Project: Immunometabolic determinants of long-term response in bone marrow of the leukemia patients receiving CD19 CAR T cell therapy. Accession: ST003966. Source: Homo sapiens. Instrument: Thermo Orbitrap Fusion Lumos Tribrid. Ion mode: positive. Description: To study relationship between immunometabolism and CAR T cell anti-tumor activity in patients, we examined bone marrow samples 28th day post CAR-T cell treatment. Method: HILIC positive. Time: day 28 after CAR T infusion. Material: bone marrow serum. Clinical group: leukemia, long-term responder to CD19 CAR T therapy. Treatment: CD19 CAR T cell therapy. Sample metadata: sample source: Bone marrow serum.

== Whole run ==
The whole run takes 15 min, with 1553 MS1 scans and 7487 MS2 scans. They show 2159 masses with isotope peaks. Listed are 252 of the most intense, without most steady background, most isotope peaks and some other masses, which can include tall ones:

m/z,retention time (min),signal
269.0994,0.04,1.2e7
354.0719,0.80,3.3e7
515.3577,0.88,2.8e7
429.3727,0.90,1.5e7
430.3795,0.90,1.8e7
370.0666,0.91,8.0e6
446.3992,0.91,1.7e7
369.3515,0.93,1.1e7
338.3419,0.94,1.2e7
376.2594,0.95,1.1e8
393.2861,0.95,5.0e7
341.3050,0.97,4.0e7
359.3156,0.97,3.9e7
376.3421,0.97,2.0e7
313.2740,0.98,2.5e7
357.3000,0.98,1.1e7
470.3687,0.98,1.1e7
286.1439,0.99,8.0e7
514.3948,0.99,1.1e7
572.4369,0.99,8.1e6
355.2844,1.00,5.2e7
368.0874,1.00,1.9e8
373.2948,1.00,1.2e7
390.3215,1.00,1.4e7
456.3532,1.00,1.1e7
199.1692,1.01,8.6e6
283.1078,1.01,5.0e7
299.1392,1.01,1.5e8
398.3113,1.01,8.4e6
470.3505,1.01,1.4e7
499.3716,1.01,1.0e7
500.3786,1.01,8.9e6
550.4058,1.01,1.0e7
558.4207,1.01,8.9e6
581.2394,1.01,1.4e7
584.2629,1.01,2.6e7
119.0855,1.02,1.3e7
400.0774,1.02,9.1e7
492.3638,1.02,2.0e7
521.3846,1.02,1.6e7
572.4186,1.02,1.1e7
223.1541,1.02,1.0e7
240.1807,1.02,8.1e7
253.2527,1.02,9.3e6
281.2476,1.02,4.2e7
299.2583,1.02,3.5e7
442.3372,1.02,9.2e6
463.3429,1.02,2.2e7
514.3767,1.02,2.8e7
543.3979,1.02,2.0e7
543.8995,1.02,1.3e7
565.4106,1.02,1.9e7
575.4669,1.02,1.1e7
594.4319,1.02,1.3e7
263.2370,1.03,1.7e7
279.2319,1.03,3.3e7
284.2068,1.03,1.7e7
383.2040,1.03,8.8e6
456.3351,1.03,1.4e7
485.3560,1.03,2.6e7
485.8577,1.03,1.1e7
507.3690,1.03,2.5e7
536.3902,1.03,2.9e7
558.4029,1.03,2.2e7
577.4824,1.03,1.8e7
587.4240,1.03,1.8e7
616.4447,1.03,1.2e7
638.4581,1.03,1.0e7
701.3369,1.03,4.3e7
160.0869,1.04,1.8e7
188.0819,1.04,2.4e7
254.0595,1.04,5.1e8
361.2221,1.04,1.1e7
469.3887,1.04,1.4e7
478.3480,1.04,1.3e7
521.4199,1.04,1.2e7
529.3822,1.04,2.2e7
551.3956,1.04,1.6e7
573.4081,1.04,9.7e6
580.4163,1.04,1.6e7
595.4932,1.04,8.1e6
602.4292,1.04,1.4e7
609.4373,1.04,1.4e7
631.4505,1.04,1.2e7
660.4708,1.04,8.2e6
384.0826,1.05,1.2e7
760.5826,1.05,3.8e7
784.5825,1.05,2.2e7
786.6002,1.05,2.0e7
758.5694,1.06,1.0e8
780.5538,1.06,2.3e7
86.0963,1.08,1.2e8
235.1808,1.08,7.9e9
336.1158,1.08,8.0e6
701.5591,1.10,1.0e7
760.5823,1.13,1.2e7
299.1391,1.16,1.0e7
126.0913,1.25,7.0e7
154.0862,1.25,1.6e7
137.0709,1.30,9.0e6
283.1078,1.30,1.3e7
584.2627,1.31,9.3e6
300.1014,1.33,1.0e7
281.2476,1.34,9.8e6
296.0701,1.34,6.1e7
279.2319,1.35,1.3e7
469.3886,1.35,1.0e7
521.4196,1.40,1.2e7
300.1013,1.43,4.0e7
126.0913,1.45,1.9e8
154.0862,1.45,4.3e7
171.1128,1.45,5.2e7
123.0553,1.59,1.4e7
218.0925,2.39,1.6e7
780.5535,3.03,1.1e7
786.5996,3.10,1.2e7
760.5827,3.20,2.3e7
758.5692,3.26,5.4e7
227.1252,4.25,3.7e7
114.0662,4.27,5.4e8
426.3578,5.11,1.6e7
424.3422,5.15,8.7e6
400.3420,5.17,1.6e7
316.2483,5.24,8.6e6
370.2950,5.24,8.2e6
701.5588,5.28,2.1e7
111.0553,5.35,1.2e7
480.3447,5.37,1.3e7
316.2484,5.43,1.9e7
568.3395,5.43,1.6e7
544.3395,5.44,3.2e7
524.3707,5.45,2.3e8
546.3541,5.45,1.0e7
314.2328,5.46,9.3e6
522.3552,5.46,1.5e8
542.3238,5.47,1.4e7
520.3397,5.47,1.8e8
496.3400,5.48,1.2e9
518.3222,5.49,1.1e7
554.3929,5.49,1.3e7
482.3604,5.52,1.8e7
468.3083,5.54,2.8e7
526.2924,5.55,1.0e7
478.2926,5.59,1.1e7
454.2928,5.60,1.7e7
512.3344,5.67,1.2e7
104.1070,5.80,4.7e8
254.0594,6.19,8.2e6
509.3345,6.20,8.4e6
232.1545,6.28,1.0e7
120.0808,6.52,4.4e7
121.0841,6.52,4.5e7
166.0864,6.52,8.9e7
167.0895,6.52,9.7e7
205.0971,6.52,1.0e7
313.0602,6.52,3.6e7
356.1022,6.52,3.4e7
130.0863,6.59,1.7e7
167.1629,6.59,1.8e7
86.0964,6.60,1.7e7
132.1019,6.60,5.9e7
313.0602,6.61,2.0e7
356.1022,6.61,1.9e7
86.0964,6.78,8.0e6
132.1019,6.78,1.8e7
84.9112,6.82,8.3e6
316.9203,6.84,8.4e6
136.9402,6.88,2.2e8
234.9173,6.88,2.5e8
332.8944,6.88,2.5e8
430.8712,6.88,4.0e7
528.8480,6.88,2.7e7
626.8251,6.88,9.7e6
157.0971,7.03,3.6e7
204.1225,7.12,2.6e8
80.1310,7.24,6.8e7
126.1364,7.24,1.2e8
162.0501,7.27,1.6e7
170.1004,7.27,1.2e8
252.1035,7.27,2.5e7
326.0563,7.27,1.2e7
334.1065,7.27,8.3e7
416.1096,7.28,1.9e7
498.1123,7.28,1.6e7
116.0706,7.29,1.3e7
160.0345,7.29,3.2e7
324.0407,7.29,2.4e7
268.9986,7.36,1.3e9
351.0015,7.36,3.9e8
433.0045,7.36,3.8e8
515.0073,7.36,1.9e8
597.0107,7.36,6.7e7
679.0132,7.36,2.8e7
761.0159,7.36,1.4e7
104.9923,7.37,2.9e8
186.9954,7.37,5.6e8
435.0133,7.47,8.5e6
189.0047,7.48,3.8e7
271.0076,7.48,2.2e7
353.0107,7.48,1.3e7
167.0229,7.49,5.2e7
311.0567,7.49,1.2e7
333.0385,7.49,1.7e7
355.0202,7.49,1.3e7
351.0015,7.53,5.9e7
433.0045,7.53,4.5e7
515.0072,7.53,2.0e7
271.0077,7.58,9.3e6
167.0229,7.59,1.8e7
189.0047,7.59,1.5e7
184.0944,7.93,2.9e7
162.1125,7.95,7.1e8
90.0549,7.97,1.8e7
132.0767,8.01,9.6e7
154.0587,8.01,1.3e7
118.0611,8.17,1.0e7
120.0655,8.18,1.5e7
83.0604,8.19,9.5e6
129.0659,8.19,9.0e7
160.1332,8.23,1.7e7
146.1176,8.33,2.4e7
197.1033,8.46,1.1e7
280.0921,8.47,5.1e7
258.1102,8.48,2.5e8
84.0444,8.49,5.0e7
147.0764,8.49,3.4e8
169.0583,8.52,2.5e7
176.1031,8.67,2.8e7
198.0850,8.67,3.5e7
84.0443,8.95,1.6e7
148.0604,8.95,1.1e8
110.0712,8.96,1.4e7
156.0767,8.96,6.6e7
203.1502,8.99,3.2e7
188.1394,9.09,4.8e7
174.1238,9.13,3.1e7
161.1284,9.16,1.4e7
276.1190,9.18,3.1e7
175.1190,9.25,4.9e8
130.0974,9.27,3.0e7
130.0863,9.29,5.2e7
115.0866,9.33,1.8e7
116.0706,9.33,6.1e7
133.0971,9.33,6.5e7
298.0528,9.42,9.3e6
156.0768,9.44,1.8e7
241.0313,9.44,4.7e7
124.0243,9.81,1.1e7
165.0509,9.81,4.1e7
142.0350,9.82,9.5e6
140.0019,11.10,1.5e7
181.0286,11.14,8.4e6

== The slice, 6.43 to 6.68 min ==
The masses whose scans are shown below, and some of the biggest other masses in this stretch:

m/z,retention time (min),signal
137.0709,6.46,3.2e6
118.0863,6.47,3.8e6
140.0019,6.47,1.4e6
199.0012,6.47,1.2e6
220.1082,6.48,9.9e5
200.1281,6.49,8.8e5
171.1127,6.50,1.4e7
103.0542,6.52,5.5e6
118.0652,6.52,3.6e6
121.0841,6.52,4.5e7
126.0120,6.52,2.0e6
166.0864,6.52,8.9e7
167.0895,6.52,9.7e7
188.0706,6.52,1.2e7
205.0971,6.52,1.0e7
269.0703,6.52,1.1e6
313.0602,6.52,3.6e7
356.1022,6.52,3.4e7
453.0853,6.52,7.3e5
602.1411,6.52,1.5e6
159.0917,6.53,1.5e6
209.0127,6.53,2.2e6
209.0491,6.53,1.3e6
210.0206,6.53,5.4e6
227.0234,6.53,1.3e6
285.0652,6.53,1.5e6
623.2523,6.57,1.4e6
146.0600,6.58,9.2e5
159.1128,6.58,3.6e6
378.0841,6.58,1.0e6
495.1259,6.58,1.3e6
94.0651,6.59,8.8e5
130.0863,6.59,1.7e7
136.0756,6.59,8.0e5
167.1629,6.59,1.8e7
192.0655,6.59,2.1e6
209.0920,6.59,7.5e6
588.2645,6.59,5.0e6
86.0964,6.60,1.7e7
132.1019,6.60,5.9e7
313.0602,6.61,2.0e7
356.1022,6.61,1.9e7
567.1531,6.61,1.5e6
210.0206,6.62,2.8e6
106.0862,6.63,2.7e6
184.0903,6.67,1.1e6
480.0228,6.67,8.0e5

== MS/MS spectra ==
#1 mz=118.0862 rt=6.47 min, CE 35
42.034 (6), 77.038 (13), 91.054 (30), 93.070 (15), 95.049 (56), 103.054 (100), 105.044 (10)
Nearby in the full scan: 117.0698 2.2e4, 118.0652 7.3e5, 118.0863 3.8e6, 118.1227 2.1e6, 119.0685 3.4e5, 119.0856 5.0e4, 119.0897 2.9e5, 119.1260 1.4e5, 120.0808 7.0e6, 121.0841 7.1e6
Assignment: Composition C5H12NO2+; not identified further. Much of the strong signal is not assigned to this ion.

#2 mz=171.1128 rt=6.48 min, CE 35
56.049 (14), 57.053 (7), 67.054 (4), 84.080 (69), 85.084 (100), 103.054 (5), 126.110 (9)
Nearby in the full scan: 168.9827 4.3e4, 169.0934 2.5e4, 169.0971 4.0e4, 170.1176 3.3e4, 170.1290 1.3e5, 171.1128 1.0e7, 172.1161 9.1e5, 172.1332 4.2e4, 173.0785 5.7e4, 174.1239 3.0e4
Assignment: Composition C8H15N2O2+; not identified further. Much of the strong signal is not assigned to this ion.

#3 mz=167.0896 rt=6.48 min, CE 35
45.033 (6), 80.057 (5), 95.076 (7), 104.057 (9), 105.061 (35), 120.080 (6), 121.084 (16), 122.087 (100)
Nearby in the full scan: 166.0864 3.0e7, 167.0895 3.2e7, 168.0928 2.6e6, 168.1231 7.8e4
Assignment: Composition C9H12NO2+; not identified further. The selected precursor is its M+1 isotope peak.

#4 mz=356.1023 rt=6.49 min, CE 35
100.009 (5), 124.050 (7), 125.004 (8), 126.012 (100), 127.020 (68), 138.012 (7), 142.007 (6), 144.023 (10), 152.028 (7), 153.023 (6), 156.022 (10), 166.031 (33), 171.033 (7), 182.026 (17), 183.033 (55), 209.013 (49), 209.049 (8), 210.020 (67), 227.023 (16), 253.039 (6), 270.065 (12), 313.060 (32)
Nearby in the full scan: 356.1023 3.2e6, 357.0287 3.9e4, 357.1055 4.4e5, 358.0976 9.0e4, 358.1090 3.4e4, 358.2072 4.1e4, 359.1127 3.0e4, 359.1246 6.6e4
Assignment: [M+H]+ of C13H17N5O5S; best candidate, uncertain: CC1NC(=O)C1NC(=O)C(=NOC(C)(C)C(=O)O)c1csc(N)n1. Likely class: Lactams.
Ranked candidates for C13H17N5O5S [M+H]+: CC1NC(=O)C1NC(=O)C(=NOC(C)(C)C(=O)O)c1csc(N)n1: 68%; something else: 32%
Peaks: 124.050 C5H6N3O+; 126.012 C4H4N3S+; 127.020 C4H5N3S+•; 138.012 C5H4N3S+; 142.007 C4H4N3OS+; 144.023 C4H6N3OS+; 152.028 C6H6N3S+; 153.023 C5H5N4S+; 156.022 C5H6N3OS+; 171.033 C5H7N4OS+; 182.026 C8H8NO2S+; 183.033 C6H7N4OS+; 209.013 C7H5N4O2S+; 209.049 C8H9N4OS+; 210.020 C9H8NO3S+; 227.023 C7H7N4O3S+; 253.039 C9H9N4O3S+; 270.065 C9H12N5O3S+ (C4H6O2 lost); 313.060 C11H13N4O5S+ (C2H5N lost)

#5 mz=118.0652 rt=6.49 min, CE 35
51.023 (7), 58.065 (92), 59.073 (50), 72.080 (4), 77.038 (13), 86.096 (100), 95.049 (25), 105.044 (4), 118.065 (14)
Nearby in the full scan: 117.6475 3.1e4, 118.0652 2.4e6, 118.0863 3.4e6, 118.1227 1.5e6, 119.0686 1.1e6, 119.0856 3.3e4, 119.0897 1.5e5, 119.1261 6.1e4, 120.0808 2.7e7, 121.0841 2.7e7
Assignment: Small ions: 77.038 C6H5+, 51.023 C4H3+. The spectrum may be mixed.

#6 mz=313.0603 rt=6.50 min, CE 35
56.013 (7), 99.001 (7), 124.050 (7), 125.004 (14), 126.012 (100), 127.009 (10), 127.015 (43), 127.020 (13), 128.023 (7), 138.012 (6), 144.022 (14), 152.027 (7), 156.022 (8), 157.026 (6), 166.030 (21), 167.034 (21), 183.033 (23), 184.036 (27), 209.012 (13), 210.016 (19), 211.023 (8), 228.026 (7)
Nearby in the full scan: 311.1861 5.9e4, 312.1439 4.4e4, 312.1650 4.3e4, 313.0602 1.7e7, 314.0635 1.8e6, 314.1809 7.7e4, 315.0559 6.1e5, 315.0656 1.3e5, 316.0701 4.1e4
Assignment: Comes out with scan 4, whose fragments include this mass, so it may be a piece formed before the scan. From this scan alone: Small ions: 124.050 C5H6N3O+, 56.013 C2H2NO+.

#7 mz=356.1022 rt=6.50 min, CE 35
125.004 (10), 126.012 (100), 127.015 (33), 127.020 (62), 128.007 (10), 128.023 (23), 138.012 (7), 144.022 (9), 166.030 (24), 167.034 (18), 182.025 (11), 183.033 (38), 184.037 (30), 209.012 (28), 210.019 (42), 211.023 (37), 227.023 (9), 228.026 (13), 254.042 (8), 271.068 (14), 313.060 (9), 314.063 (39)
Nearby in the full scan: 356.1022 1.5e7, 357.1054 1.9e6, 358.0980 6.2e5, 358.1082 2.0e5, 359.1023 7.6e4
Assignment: [M+H]+ of C13H17N5O5S; best candidate, uncertain: CC1NC(=O)C1NC(=O)C(=NOC(C)(C)C(=O)O)c1csc(N)n1.
Ranked candidates for C13H17N5O5S [M+H]+: CC1NC(=O)C1NC(=O)C(=NOC(C)(C)C(=O)O)c1csc(N)n1: 50%; CC1C(NC(=O)C(=N)c2csc(N)n2)C(=O)N1OC(=O)C(C)(C)O: 10%; something else: 40%
Peaks: 125.004 C4H3N3S+•; 126.012 C4H4N3S+; 127.020 C4H5N3S+•; 138.012 C5H4N3S+; 144.022 C4H6N3OS+; 166.030 C6H6N4S+•; 183.033 C6H7N4OS+; 209.012 C7H5N4O2S+; 227.023 C7H7N4O3S+

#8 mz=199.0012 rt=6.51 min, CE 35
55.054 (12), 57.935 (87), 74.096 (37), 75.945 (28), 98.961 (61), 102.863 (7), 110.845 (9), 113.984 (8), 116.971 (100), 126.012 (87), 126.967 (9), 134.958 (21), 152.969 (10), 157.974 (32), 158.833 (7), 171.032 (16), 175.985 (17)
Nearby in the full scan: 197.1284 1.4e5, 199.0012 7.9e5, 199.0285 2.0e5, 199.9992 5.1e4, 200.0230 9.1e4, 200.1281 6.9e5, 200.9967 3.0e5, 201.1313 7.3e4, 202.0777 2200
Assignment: Likely inorganic or metal-containing ion.

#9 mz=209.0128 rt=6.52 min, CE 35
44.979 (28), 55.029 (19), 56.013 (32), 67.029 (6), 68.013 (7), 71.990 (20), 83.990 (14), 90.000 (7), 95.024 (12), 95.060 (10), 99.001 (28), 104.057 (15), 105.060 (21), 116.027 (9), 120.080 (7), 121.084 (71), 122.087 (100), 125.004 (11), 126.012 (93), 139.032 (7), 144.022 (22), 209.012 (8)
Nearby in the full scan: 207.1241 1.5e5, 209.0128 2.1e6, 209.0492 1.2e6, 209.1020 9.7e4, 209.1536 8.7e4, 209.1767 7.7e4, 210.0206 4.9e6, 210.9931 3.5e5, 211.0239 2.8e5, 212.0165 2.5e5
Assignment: Appears at about the same time as scan 4, whose fragments include this mass, so it may be a piece formed before the scan. Going by this scan only: Best ion formula, uncertain: C7H5N4O2S+. This ion alone may not settle the call.

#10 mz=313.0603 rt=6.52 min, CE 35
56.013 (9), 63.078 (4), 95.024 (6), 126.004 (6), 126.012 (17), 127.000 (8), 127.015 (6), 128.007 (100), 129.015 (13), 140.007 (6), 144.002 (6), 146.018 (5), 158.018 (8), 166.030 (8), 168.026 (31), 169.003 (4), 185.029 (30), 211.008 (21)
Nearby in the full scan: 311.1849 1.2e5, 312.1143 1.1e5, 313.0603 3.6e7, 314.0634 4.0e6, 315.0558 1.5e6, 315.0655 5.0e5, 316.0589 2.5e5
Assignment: Comes out with scan 4, which has this ion among its fragments, so it may be a piece broken off in the ion source. Going by this scan only: Small ions: 95.024 C4H3N2O+, 56.013 C2H2NO+.

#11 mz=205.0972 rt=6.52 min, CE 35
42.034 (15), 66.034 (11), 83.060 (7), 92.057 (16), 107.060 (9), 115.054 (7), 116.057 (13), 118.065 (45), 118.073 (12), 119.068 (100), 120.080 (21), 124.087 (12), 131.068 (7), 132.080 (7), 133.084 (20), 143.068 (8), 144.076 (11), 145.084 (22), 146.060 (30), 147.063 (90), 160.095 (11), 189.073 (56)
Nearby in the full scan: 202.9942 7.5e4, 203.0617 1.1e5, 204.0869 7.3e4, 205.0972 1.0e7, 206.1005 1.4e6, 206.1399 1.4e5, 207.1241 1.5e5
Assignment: Composition C11H13N2O2+; not identified further. Much of the strong signal is not assigned to this ion.

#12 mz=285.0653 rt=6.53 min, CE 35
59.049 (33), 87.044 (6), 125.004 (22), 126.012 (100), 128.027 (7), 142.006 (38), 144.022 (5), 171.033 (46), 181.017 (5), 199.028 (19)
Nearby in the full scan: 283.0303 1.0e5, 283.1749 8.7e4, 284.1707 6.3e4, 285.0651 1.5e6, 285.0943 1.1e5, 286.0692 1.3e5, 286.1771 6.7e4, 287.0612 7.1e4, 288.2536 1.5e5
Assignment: C10H13N4O4S+; most likely C10H12N4O4S as [M+H]+. No structure assigned.
Peaks: 59.049 C3H7O+; 87.044 C4H7O2+; 125.004 C4H3N3S+•; 126.012 C4H4N3S+; 128.027 C4H6N3S+; 142.006 C4H4N3OS+; 144.022 C4H6N3OS+; 171.033 C5H7N4OS+; 181.017 C6H5N4OS+; 199.028 C6H7N4O2S+ (C4H6O2 lost)

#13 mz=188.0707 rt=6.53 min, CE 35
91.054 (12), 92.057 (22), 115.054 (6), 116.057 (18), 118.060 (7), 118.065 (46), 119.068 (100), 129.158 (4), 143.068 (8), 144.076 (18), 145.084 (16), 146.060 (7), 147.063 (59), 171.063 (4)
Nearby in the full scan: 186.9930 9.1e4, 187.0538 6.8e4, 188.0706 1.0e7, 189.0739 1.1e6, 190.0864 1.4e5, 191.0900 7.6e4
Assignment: Composition C11H10NO2+; not identified further. Much of the strong signal is not assigned to this ion.

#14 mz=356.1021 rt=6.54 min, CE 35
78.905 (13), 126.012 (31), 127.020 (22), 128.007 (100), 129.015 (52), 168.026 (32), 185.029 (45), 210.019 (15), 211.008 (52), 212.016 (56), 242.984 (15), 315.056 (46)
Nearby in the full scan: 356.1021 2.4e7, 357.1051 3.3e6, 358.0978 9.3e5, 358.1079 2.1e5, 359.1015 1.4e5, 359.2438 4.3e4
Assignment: C13H18N5O5S+; most likely C13H17N5O5S as [M+H]+. No structure assigned. This scan alone may not settle the call.
Ranked candidates for C13H17N5O5S [M+H]+: CC1NC(=O)C1NC(=O)C(=NOC(C)(C)C(=O)O)c1csc(N)n1: 32%; CC1C(NC(=O)C(=N)c2csc(N)n2)C(=O)N1OC(=O)C(C)(C)O: 6%; something else: 62%
Peaks: 126.012 C4H4N3S+; 127.020 C4H5N3S+•; 168.026 C5H4N4O3+•; 185.029 C11H7NS+•; 210.019 C7H6N4O2S+•

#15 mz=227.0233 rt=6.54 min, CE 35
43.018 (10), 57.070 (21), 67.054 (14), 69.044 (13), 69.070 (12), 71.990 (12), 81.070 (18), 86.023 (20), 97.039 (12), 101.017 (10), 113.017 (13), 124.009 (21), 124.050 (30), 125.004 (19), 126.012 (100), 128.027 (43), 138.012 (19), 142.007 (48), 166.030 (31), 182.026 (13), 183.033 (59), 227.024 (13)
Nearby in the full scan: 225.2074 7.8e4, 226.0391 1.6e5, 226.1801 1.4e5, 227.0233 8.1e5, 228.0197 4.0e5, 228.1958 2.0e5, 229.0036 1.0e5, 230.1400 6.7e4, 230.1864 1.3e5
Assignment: Comes out with scan 4, which has this ion among its fragments, so it may be a piece formed before the scan. Without that clue: Best ion formula, uncertain: C7H7N4O3S+.
Peaks: 43.018 C2H3O+; 67.054 C5H7+; 69.044 C3H5N2+; 71.990 C2H2NS+; 86.023 C3H4NO2+; 97.039 C4H5N2O+; 101.017 C3H5N2S+; 113.017 C4H5N2S+; 124.009 C5H4N2S+•; 124.050 C5H6N3O+; 125.004 C4H3N3S+•; 126.012 C4H4N3S+; 128.027 C4H6N3S+ (C3HNO3 lost); 138.012 C5H4N3S+ (C2H3NO3 lost); 142.007 C4H4N3OS+ (C3H3NO2 lost); 166.030 C6H6N4S+•; 182.026 C6H6N4OS+•; 183.033 C6H7N4OS+ (CO2 lost); 227.024 C7H7N4O3S+ (precursor)

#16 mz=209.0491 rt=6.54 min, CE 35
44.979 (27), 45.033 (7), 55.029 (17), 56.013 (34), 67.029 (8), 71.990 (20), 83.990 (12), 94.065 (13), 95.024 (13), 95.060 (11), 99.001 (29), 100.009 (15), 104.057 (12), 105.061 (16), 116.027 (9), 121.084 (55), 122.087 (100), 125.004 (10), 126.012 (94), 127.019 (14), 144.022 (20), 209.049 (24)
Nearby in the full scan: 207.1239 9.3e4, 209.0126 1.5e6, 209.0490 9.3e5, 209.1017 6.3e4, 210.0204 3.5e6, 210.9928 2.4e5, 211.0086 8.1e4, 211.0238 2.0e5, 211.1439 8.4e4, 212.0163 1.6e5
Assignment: Small ions: 95.060 C5H7N2+, 95.024 C4H3N2O+, 94.065 C6H8N+, 67.029 C3H3N2+, 56.013 C2H2NO+, 55.029 C2H3N2+, 45.033 C2H5O+. The spectrum may be mixed.

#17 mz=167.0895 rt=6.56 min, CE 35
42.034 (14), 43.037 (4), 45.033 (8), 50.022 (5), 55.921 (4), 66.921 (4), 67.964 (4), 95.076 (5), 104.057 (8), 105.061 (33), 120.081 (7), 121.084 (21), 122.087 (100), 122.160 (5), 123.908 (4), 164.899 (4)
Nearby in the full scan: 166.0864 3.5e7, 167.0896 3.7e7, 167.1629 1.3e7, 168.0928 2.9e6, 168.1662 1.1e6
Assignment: Composition C9H12NO2+; not identified further. The selected precursor is its M+1 isotope peak.

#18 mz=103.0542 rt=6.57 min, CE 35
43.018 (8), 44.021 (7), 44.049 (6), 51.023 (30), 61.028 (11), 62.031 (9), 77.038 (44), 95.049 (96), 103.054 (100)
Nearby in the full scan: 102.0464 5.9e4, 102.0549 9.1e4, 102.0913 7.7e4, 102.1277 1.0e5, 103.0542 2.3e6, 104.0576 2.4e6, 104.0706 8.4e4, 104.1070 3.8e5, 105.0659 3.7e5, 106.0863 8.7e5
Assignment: Small ions: 77.038 C6H5+, 51.023 C4H3+.

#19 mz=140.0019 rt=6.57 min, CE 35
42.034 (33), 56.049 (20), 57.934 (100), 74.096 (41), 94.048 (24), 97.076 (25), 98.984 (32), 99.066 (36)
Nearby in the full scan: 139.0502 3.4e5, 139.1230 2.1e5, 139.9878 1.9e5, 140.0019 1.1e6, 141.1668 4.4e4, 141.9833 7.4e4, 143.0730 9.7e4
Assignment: Small ions: 42.034 C2H4N+.

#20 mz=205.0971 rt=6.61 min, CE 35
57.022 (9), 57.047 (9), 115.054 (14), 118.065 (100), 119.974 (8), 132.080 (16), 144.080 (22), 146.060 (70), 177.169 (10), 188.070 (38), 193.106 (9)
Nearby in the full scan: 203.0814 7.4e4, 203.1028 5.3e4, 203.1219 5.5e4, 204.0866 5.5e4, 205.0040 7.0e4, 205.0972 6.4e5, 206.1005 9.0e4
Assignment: C11H13N2O2+; most likely C11H12N2O2 as [M+H]+. No structure assigned. Likely class: Indoles and derivatives.
Peaks: 115.054 C9H7+ (C2H6N2O2 lost); 118.065 C8H8N+ (C3H5NO2 lost); 132.080 C9H10N+ (C2H3NO2 lost); 144.080 C10H10N+ (CH3NO2 lost); 146.060 C9H8NO+ (C2H5NO lost); 188.070 C11H10NO2+ (NH3 lost)

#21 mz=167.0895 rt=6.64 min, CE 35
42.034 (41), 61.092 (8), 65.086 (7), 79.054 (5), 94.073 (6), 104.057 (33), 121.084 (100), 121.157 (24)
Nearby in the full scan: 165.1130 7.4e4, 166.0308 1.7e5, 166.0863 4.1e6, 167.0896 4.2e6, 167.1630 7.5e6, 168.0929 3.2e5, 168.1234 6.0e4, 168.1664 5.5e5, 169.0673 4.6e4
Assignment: Composition C9H12NO2+; not identified further. The selected precursor is its M+1 isotope peak. The spectrum may be mixed.

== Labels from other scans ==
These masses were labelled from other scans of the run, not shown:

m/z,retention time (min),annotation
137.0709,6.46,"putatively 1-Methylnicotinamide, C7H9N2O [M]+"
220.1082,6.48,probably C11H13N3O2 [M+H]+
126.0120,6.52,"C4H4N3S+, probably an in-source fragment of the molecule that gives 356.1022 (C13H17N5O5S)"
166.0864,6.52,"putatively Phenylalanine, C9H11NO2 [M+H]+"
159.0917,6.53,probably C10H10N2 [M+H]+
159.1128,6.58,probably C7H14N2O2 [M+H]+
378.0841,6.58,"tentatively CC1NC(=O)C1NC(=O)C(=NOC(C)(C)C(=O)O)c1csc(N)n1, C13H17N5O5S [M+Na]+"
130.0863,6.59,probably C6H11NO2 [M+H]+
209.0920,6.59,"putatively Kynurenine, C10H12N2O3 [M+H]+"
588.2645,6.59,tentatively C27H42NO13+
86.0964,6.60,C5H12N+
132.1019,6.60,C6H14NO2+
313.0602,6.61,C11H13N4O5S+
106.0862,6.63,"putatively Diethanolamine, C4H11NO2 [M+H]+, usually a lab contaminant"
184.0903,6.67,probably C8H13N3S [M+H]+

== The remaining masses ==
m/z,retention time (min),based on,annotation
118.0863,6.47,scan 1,probably C5H12NO2+ (the spectrum may be mixed)
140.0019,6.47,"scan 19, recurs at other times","unknown (perhaps background, or a peak's tail)"
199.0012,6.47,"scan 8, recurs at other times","probably an inorganic or metal-containing ion (perhaps background, or a peak's tail)"
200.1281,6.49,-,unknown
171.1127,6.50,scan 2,probably C8H15N2O2+ (the spectrum may be mixed)
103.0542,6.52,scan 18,unknown
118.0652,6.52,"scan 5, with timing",probably an in-source fragment of the molecule that gives 205.0971 (C11H12N2O2)
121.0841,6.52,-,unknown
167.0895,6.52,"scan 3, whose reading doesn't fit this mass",unknown
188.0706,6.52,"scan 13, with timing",probably [M+H-NH3]+ of the molecule that gives 205.0971 (C11H12N2O2)
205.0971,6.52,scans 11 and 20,probably C11H12N2O2 [M+H]+
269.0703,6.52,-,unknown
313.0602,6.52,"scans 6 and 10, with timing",probably an in-source fragment of the molecule that gives 356.1022 (C13H17N5O5S)
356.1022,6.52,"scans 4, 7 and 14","tentatively CC1NC(=O)C1NC(=O)C(=NOC(C)(C)C(=O)O)c1csc(N)n1, C13H17N5O5S [M+H]+"
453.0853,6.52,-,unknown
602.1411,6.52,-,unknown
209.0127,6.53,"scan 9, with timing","C7H5N4O2S+, probably an in-source fragment of the molecule that gives 356.1022 (C13H17N5O5S)"
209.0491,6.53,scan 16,unknown
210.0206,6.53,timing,probably an in-source fragment of the molecule that gives 356.1022 (C13H17N5O5S)
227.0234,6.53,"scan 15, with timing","C7H7N4O3S+, probably an in-source fragment of the molecule that gives 356.1022 (C13H17N5O5S)"
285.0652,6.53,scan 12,probably C10H12N4O4S [M+H]+
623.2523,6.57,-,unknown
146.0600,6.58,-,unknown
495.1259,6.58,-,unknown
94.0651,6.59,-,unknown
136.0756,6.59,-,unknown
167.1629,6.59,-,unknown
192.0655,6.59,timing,probably [M+H-NH3]+ of the molecule that gives 209.0920 (putatively Kynurenine)
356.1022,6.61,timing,probably [M+H]+ of the molecule that gives 378.0841 (C13H17N5O5S)
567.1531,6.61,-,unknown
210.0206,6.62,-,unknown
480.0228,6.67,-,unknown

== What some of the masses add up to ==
- At 6.52 min, 6 masses probably come from one molecule, tentatively CC1NC(=O)C1NC(=O)C(=NOC(C)(C)C(=O)O)c1csc(N)n1 (C13H17N5O5S): 356.1022 [M+H]+, 126.0120 fragment, 209.0127 fragment, 210.0206 fragment, 227.0234 fragment and 313.0602 fragment.
- At 6.52 min, 3 masses probably come from one molecule, C11H12N2O2: 205.0971 [M+H]+, 188.0706 [M+H-NH3]+ and 118.0652 fragment.
- At 6.58 min, 2 masses probably come from one molecule, tentatively CC1NC(=O)C1NC(=O)C(=NOC(C)(C)C(=O)O)c1csc(N)n1 (C13H17N5O5S): 378.0841 [M+Na]+ and 356.1022 [M+H]+.
- At 6.59 min, 2 masses probably come from one molecule, putatively Kynurenine (C10H12N2O3): 209.0920 [M+H]+ and 192.0655 [M+H-NH3]+.